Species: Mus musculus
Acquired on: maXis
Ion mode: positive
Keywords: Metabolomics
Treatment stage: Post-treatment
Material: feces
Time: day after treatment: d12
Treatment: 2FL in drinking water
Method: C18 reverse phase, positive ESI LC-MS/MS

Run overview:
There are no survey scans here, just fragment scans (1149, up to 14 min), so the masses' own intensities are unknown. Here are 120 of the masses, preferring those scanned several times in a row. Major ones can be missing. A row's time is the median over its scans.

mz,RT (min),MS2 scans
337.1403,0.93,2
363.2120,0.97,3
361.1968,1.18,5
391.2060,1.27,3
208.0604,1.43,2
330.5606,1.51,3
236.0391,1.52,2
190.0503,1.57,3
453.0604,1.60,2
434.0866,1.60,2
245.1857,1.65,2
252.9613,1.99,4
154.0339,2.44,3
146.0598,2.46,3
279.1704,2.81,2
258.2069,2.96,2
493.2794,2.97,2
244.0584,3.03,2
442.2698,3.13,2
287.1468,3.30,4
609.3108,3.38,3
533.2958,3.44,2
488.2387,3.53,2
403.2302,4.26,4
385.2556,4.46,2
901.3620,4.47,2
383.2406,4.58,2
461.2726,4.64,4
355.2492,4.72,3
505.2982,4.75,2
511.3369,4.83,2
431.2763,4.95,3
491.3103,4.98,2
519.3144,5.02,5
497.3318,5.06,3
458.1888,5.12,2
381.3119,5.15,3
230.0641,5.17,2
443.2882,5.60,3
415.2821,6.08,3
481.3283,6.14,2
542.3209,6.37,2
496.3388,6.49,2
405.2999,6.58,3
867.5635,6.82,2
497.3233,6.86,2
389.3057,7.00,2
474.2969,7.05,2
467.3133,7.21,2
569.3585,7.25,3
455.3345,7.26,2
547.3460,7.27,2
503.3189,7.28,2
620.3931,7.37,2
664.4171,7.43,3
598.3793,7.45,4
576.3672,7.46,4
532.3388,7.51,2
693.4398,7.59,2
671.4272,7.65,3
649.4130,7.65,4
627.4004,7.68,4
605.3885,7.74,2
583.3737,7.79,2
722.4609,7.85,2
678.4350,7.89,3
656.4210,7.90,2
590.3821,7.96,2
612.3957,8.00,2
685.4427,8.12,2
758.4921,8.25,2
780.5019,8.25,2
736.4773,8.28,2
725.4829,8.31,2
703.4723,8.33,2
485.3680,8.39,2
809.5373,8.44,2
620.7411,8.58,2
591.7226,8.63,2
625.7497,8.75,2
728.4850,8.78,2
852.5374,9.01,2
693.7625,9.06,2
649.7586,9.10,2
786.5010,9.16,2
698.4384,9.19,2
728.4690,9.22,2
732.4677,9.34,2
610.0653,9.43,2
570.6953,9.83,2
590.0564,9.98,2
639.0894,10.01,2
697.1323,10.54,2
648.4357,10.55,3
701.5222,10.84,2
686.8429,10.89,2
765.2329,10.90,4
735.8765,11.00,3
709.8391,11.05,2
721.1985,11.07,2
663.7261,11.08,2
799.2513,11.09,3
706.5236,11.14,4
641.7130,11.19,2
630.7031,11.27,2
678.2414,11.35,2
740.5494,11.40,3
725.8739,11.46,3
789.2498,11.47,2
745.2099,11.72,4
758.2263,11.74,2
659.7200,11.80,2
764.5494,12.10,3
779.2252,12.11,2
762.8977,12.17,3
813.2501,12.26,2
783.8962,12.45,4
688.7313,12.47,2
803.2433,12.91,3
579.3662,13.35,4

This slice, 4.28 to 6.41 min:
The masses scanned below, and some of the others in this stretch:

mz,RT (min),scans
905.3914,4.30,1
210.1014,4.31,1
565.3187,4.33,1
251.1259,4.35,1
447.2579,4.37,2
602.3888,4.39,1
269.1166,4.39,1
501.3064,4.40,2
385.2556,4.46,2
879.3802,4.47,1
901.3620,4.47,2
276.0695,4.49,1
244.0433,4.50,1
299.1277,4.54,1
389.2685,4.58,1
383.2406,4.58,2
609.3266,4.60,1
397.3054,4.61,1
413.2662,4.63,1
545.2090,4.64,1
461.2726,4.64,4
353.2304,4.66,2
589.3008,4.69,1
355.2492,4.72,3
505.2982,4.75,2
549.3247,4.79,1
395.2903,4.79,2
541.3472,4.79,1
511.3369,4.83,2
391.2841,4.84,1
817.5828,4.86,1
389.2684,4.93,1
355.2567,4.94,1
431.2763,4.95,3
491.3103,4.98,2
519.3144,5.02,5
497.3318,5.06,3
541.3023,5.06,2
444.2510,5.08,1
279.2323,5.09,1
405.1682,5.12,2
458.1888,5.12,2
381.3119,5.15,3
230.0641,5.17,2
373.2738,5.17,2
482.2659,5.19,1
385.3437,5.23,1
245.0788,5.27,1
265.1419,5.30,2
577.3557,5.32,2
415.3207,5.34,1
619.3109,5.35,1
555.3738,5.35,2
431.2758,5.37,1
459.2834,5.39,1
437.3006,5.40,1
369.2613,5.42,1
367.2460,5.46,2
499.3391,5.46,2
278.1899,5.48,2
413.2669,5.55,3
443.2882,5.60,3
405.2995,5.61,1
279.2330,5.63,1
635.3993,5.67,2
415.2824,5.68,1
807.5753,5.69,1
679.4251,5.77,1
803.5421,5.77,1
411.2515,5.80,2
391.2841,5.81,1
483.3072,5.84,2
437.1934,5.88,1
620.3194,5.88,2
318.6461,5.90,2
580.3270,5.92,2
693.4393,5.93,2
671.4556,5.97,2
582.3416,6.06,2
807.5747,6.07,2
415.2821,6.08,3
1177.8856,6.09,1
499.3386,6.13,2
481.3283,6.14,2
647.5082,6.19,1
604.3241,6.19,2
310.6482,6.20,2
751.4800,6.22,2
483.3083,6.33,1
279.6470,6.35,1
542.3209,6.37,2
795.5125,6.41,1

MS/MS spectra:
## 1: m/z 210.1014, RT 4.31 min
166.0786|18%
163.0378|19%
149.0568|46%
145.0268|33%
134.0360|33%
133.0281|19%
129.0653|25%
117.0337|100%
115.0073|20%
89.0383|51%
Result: Fragments with one fitting formula: 89.0383 C7H5+. No formula scored well. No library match.

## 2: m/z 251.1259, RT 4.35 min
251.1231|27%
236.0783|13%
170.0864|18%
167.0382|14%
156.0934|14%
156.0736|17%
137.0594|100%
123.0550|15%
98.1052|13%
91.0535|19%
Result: Best ion formula, uncertain: C12H20NaO4+. Some main peaks are unassigned, so the spectrum may be mixed.

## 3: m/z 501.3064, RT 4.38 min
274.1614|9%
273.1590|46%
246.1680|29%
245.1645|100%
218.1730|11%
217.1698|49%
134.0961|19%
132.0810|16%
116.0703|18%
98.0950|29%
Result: Fragments with one fitting formula: 134.0961 C9H12N+, 132.0810 C9H10N+, 116.0703 C5H10NO2+. No formula scored well. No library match.

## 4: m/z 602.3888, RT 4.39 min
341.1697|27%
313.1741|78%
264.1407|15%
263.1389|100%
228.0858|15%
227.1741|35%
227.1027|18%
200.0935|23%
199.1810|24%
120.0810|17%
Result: Ion C32H52N5O6+, likely [M+H]+ of C32H51N5O6; structure open. Estimated probability 0.93.
Peak assignments:
341.1697 C16H25N2O6+
263.1389 C14H19N2O3+
228.0858 C10H14NO5+
227.1027 C10H15N2O4+
200.0935 C10H10N5+
199.1810 C11H23N2O+
120.0810 C8H10N+

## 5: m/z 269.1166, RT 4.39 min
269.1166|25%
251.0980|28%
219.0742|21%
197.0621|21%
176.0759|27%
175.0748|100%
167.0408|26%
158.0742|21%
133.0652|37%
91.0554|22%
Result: Best ion formula, uncertain: C17H17O3+. Some main peaks are unassigned, so the spectrum may be mixed.

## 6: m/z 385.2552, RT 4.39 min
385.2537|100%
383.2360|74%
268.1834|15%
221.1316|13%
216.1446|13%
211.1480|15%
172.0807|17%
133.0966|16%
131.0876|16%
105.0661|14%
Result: Fragments with one fitting formula: 133.0966 C5H13N2O2+. No formula scored well. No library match.

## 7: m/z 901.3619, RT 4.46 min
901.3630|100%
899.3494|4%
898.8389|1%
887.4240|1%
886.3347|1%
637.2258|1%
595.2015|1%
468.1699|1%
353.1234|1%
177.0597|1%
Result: Best ion formula, uncertain: C48H54N4NaO12+. Another ion of the same compound would help confirm this. Estimated probability 0.72.
Peak assignments:
901.3630 C48H54N4NaO12+ (precursor)
886.3347 C47H51N4NaO12+•

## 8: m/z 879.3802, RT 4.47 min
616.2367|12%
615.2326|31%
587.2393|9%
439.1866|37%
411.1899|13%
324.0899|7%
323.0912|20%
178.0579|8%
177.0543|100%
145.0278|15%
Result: Ion C48H55N4O12+, likely [M+H]+ of C48H54N4O12; structure open. Estimated probability 0.72.
Peak assignments:
439.1866 C24H27N2O6+
411.1899 C23H27N2O5+
324.0899 C6H18N3O12+
177.0543 C10H9O3+
145.0278 C9H5O2+

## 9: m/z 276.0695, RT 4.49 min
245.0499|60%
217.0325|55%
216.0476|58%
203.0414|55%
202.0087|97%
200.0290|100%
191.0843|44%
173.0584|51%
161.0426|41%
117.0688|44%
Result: Best ion formula, uncertain: C14H14NO3S+. Estimated probability 0.90.
Peak assignments:
245.0499 C13H11NO2S+•
217.0325 C12H9O2S+ (C2H5NO lost)
216.0476 C12H10NOS+ (C2H4O2 lost)
202.0087 C11H6O2S+•
200.0290 C12H8OS+•
161.0426 C10H9S+
117.0688 C9H9+

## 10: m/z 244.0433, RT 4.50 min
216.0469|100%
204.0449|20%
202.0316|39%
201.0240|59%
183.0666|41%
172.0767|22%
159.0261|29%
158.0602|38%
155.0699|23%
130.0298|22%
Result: Best ion formula, uncertain: C13H10NO2S+. Estimated probability 0.54.
Peak assignments:
216.0469 C12H10NOS+ (CO lost)
202.0316 C11H8NOS+ (C2H2O lost)
201.0240 C11H7NOS+•
183.0666 C12H9NO+•
159.0261 C10H7S+ (C3H3NO2 lost)
158.0602 C10H8NO+ (C3H2OS lost)
Ranked candidates for C13H9NO2S [M+H]+:
4-methyl-1-thiophen-2-ylindole-2,3-dione, Cc1cccc2c1C(=O)C(=O)N2c1cccs1, p=4%
4-hydroxy-5-phenyl-7H-thieno[2,3-b]pyridin-6-one, O=c1[nH]c2sccc2c(O)c1-c1ccccc1, p=3%
Nc1ccc(-c2cccc3sc(=O)oc23)cc1 (in silico), p=3%
other, p=90%

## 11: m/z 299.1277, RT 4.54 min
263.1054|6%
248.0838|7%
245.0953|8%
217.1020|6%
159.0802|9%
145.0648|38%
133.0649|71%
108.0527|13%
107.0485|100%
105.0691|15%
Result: Formula C18H18O4, ion [M+H]+. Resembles Enterolactone (O=C1OCC(Cc2cccc(O)c2)C1Cc1cccc(O)c1) but not peak for peak; possibly an isomer.
Peak assignments:
245.0953 C18H13O+ (3 H2O lost)
217.1020 C17H13+
159.0802 C11H11O+
145.0648 C10H9O+
133.0649 C9H9O+
107.0485 C7H7O+
105.0691 C8H9+

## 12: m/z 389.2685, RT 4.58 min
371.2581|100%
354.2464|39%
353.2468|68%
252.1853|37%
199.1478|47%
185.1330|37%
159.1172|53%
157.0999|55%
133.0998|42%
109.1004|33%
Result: Ion formula C24H37O4+; adduct and structure open.

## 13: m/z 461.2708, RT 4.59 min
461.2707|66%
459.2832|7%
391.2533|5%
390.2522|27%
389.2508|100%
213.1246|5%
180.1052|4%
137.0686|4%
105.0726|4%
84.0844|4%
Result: Ion C21H42NaO9+, likely [M+Na]+ of C21H42O9; structure open. Estimated probability 0.72.
Ranked candidates for C21H42O9 [M+Na]+:
CC(O)COC(C)COC(C)COC(C)COC(C)COC(C)COCCC(=O)O, p=24%
CC(O)COC(C)COC(C)COC(C)COC(C)COC(C)COC(C)C(=O)O (in silico), p=11%
other, p=65%

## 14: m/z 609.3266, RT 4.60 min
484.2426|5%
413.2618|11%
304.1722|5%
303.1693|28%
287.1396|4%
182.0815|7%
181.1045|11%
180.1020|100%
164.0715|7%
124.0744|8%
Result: Ion C33H45N4O7+, likely [M+H]+ of C33H44N4O7; structure open. Estimated probability 0.84. Likely class: Tetrapyrroles and derivatives.
Peak assignments:
484.2426 C26H34N3O6+
413.2618 C21H37N2O6+
303.1693 C17H23N2O3+
287.1396 C16H19N2O3+
182.0815 C9H12NO3+
180.1020 C10H14NO2+
164.0715 C9H10NO2+

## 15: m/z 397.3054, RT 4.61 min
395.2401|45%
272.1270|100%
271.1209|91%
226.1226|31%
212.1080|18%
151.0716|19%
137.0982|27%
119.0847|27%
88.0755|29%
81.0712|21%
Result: Fragments with one fitting formula: 119.0847 C9H11+, 88.0755 C4H10NO+. No formula scored well. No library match.

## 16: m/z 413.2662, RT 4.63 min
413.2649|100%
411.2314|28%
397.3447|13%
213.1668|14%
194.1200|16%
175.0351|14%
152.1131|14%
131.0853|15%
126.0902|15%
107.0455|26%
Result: Best ion formula, uncertain: C24H38NaO4+.

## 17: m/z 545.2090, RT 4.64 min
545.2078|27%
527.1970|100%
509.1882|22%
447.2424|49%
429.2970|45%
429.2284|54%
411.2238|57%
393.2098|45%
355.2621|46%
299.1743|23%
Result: Neutral losses: H2O to 527.1970, 2 H2O to 509.1882. No formula scored well. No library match.

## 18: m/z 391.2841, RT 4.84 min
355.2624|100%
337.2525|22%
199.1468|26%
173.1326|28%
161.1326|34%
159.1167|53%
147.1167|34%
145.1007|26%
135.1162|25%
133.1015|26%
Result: Ion C24H39O4+, likely [M+H]+ of C24H38O4; structure open. Estimated probability 0.81.
Peak assignments:
355.2624 C24H35O2+ (2 H2O lost)
337.2525 C24H33O+ (3 H2O lost)
199.1468 C15H19+
173.1326 C13H17+
161.1326 C12H17+
159.1167 C12H15+
147.1167 C11H15+
145.1007 C11H13+
135.1162 C10H15+
133.1015 C10H13+
Ranked candidates:
CC(CCC(=O)O)C1CCC2C3CC(=O)C4CC(O)CCC4(C)C3CCC12C as [M+H]+, p=16%
3beta,7beta-Dihydroxychol-5-en-24-oic Acid, CC(CCC(=O)O)C1CCC2C3C(O)C=C4CC(O)CCC4(C)C3CCC12C as [M+H]+, p=6%
Muricholic acid, CC(CCC(=O)O)C1CCC2C3C(O)C(O)C4CC(O)CCC4(C)C3CCC12C as [M+H-H2O]+, p=4%
12alpha-hydroxy-3-oxo-5beta-cholan-24-oate, CC(CCC(=O)O)C1CCC2C3CCC4CC(=O)CCC4(C)C3CC(O)C12C as [M+H]+, p=4%
other, p=70%

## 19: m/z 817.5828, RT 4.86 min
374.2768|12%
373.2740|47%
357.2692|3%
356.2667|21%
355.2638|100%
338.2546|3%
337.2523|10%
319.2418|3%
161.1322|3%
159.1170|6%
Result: Ion formula C48H81O10+; adduct and structure open. Estimated probability 1.00.
Peak assignments:
373.2740 C24H37O3+
355.2638 C24H35O2+
337.2523 C24H33O+
159.1170 C12H15+

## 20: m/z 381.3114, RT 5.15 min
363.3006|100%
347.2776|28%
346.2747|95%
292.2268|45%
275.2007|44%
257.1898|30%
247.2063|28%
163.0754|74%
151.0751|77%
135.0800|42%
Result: Best ion formula, uncertain: C22H41N2O3+. Estimated probability 0.55.
Peak assignments:
363.3006 C22H39N2O2+ (H2O lost)
346.2747 C22H36NO2+ (H2O + NH3 lost)
292.2268 C18H30NO2+ (C4H11NO lost)
247.2063 C17H27O+
163.0754 C10H11O2+
151.0751 C9H11O2+
135.0800 C9H11O+

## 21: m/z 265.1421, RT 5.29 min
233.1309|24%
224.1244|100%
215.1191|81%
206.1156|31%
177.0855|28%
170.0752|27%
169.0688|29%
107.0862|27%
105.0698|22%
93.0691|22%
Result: Fragments with one fitting formula: 107.0862 C8H11+, 105.0698 C8H9+, 93.0691 C7H9+. No formula scored well. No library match.

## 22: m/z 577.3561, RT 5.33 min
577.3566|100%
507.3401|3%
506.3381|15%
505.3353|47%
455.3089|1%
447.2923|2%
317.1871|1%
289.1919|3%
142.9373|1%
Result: Ion formula C40H46N2Na+; adduct and structure open. Another ion of the same compound would help confirm this.

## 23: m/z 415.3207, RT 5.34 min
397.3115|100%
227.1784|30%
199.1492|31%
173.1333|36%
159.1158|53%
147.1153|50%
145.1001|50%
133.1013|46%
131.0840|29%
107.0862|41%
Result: Ion formula C27H43O3+; adduct and structure open. Estimated probability 1.00.
Peak assignments:
397.3115 C27H41O2+ (H2O lost)
227.1784 C17H23+
199.1492 C15H19+
173.1333 C13H17+
159.1158 C12H15+
145.1001 C11H13+
133.1013 C10H13+
107.0862 C8H11+

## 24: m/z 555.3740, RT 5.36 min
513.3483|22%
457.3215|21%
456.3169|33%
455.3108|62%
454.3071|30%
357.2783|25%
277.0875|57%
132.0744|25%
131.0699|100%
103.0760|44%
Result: Best ion formula, uncertain: C40H47N2+. Another ion of the same compound would help confirm this. Some main peaks are unassigned, so the spectrum may be mixed.

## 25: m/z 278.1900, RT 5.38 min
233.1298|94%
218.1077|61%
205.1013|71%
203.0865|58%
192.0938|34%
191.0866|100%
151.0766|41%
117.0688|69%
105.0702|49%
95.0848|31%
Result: Ion formula C20H24N+; adduct and structure open. Some main peaks are unassigned, so the spectrum may be mixed.

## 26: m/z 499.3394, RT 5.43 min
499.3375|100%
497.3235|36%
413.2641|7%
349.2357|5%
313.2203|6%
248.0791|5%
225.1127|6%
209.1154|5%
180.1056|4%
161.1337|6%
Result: Best ion formula, uncertain: C24H52O8P+. The call may need more than this one scan.

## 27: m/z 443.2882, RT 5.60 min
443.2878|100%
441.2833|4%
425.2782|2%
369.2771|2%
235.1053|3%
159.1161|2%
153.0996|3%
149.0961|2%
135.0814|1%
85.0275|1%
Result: Neutral losses: H2O to 425.2782. Fragments with one fitting formula: 159.1161 C12H15+. No formula scored well. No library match.

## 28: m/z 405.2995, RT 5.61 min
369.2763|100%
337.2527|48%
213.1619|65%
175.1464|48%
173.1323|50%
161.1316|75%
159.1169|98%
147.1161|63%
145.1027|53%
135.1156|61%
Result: Ion formula C25H41O4+; adduct and structure open. Estimated probability 1.00. Likely class: Steroids and steroid derivatives.
Peak assignments:
369.2763 C25H37O2+ (2 H2O lost)
337.2527 C24H33O+
173.1323 C13H17+
161.1316 C12H17+
159.1169 C12H15+
147.1161 C11H15+

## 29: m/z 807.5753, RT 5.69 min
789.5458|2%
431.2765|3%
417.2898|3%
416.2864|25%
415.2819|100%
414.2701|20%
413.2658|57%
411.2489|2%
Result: Ion formula C48H80NaO8+; adduct and structure open. Estimated probability 1.00.

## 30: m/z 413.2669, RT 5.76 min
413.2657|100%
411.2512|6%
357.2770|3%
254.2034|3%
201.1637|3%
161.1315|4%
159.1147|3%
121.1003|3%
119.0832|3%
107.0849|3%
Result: Ion formula C24H38NaO4+; adduct and structure open. Estimated probability 1.00.
Peak assignments:
413.2657 C24H38NaO4+ (precursor)
254.2034 C19H26+•
201.1637 C15H21+
161.1315 C12H17+
121.1003 C9H13+
107.0849 C8H11+

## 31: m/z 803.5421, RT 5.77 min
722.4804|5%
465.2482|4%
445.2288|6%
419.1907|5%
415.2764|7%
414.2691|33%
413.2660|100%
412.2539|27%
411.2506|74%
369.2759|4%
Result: Ion formula C48H76NaO8+; adduct and structure open. Estimated probability 1.00.
Peak assignments:
369.2759 C23H38NaO2+

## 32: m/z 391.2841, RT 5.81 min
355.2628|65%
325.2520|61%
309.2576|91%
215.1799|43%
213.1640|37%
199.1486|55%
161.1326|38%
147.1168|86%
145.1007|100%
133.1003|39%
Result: C24H38O4, [M+H]+: 12-Ketolithocholic acid or an isomer (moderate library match). CC(CCC(=O)O)C1CCC2C3CCC4CC(O)CCC4(C)C3CC(=O)C12C.
Peak assignments:
355.2628 C24H35O2+ (2 H2O lost)
309.2576 C23H33+
215.1799 C16H23+
213.1640 C16H21+
199.1486 C15H19+
161.1326 C12H17+
147.1168 C11H15+
145.1007 C11H13+
133.1003 C10H13+

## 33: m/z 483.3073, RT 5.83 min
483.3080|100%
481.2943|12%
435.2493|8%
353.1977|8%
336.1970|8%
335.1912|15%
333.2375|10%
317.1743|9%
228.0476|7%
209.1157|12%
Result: No formula scored well. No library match.

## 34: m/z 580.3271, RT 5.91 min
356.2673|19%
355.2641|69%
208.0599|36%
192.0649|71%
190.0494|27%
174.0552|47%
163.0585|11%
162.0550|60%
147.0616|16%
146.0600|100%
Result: No formula scored well. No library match.

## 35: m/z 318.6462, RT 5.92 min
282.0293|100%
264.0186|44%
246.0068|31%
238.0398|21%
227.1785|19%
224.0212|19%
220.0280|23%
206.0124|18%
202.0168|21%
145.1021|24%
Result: No formula scored well. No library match.

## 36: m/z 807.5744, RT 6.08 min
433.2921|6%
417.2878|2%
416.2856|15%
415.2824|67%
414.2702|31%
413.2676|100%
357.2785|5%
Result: Ion formula C48H80NaO8+; adduct and structure open. Estimated probability 1.00. Likely class: Steroids and steroid derivatives.
Peak assignments:
357.2785 C24H37O2+

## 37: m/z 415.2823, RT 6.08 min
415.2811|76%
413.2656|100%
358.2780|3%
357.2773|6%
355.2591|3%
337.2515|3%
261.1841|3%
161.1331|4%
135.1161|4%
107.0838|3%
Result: Ion formula C24H40NaO4+; adduct and structure open.

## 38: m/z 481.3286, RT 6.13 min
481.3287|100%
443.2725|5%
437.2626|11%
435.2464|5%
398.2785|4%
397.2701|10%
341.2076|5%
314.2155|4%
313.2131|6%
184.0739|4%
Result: Ranked ion formulas (unconfirmed): C26H45N2O6+ 0.36. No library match.

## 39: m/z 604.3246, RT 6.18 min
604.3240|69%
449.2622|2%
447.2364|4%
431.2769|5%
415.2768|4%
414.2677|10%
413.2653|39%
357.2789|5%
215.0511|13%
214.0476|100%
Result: Best ion formula, uncertain: C34H47NNaO7+. Estimated probability 0.64.
Peak assignments:
604.3240 C34H47NNaO7+ (precursor)
413.2653 C24H38NaO4+
357.2789 C24H37O2+
214.0476 C10H9NNaO3+
Ranked candidates for C34H47NO7 [M+Na]+:
CC(CCC(=O)O)C1CCC2C3C(O)CC4CC(OC(=O)CC5C(=O)Nc6ccccc65)CCC4(C)C3CC(O)C12C (in silico), p=23%
other, p=77%

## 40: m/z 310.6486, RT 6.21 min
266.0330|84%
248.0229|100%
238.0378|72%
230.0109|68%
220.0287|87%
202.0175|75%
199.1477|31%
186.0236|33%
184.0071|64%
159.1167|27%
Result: No formula scored well. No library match.

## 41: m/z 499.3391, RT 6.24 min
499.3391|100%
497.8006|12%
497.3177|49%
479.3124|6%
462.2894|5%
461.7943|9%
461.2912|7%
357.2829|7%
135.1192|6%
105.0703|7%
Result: Best ion formula, uncertain: C24H52O8P+. The call may need more than this one scan.

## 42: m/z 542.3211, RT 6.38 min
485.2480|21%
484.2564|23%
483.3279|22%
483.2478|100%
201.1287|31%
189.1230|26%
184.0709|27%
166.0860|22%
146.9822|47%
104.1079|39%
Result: Ion C26H50NNaO7P+, likely [M+Na]+ of C26H50NO7P; structure open. A better scan would help confirm this. Estimated probability 0.92.
Peak assignments:
483.2478 C23H41NaO7P+ (C3H9N lost)
166.0860 C9H12NO2+
146.9822 C2H5NaO4P+
104.1079 C5H14NO+

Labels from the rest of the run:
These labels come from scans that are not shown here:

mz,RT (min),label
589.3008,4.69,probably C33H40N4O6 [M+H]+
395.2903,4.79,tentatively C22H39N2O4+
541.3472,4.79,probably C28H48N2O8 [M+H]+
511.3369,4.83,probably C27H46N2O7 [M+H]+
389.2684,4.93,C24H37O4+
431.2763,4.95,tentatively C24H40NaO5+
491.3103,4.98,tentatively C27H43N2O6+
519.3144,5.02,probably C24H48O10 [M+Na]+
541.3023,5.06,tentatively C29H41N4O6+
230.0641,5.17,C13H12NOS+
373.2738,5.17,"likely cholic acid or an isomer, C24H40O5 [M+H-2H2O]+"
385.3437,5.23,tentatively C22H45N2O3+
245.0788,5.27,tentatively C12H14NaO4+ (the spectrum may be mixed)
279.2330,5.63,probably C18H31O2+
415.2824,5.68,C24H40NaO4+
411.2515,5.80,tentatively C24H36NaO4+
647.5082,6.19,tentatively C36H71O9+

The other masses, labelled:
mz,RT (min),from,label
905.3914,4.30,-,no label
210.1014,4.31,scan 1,no label
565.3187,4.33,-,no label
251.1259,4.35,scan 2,tentatively C12H20NaO4+ (the spectrum may be mixed)
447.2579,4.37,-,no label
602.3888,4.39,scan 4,probably C32H51N5O6 [M+H]+
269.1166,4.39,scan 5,tentatively C17H17O3+ (the spectrum may be mixed)
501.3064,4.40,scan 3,no label
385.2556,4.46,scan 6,no label
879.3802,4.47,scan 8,probably C48H54N4O12 [M+H]+
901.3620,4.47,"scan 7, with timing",probably [M+Na]+ of the molecule that gives 879.3802 (C48H54N4O12)
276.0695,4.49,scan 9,tentatively C14H14NO3S+
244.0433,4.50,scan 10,tentatively C13H10NO2S+
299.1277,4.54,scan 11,"tentatively Enterolactone or an isomer, C18H18O4 [M+H]+"
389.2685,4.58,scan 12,probably C24H37O4+
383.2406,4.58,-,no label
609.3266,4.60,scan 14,probably C33H44N4O7 [M+H]+
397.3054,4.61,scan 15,no label
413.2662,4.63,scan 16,tentatively C24H38NaO4+
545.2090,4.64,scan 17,no label
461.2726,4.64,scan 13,probably C21H42O9 [M+Na]+
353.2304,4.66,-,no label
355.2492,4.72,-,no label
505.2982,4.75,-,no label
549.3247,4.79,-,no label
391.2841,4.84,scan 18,probably C24H38O4 [M+H]+
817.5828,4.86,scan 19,C48H81O10+
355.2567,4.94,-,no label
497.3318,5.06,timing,probably [M+H]+ of the molecule that gives 519.3144 (C24H48O10)
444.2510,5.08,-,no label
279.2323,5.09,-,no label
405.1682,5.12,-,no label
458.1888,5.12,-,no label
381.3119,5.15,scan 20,tentatively C22H41N2O3+
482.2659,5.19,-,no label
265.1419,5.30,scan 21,no label
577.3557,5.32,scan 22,probably C40H46N2Na+
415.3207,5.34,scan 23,C27H43O3+
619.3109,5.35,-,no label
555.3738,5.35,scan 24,tentatively C40H47N2+ (the spectrum may be mixed)
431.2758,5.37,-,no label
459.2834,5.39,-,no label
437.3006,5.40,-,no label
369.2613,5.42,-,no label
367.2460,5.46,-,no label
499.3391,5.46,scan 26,tentatively C24H52O8P+
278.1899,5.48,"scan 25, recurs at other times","probably C20H24N+ (the spectrum may be mixed) (perhaps background, or a peak's tail)"
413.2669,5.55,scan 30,C24H38NaO4+
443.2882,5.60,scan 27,no label
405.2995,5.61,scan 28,C25H41O4+
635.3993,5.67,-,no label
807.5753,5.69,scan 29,C48H80NaO8+
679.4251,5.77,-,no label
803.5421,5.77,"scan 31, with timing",probably [2M+Na]+ of the molecule that gives 391.2841 (tentatively 12-Ketolithocholic acid or an isomer)
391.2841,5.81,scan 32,"tentatively 12-Ketolithocholic acid or an isomer, C24H38O4 [M+H]+"
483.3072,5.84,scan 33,no label
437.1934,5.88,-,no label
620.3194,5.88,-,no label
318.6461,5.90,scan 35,no label
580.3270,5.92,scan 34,no label
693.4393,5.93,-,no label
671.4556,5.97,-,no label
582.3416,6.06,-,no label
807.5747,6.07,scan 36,C48H80NaO8+
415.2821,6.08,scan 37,probably C24H40NaO4+
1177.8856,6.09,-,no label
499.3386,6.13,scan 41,tentatively C24H52O8P+
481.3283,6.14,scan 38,no label
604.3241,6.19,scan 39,tentatively C34H47NNaO7+
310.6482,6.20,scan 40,no label
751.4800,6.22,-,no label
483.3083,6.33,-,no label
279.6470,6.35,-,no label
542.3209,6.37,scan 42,probably C26H50NO7P [M+Na]+
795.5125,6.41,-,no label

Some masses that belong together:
- At 4.47 min, 2 masses probably come from one molecule, C48H54N4O12: 879.3802 [M+H]+ and 901.3620 [M+Na]+.
- At 5.02 min, 2 masses probably come from one molecule, C24H48O10: 519.3144 [M+Na]+ and 497.3318 [M+H]+.
- At 5.81 min, 2 masses probably come from one molecule, tentatively 12-Ketolithocholic acid or an isomer (C24H38O4): 391.2841 [M+H]+ and 803.5421 [2M+Na]+.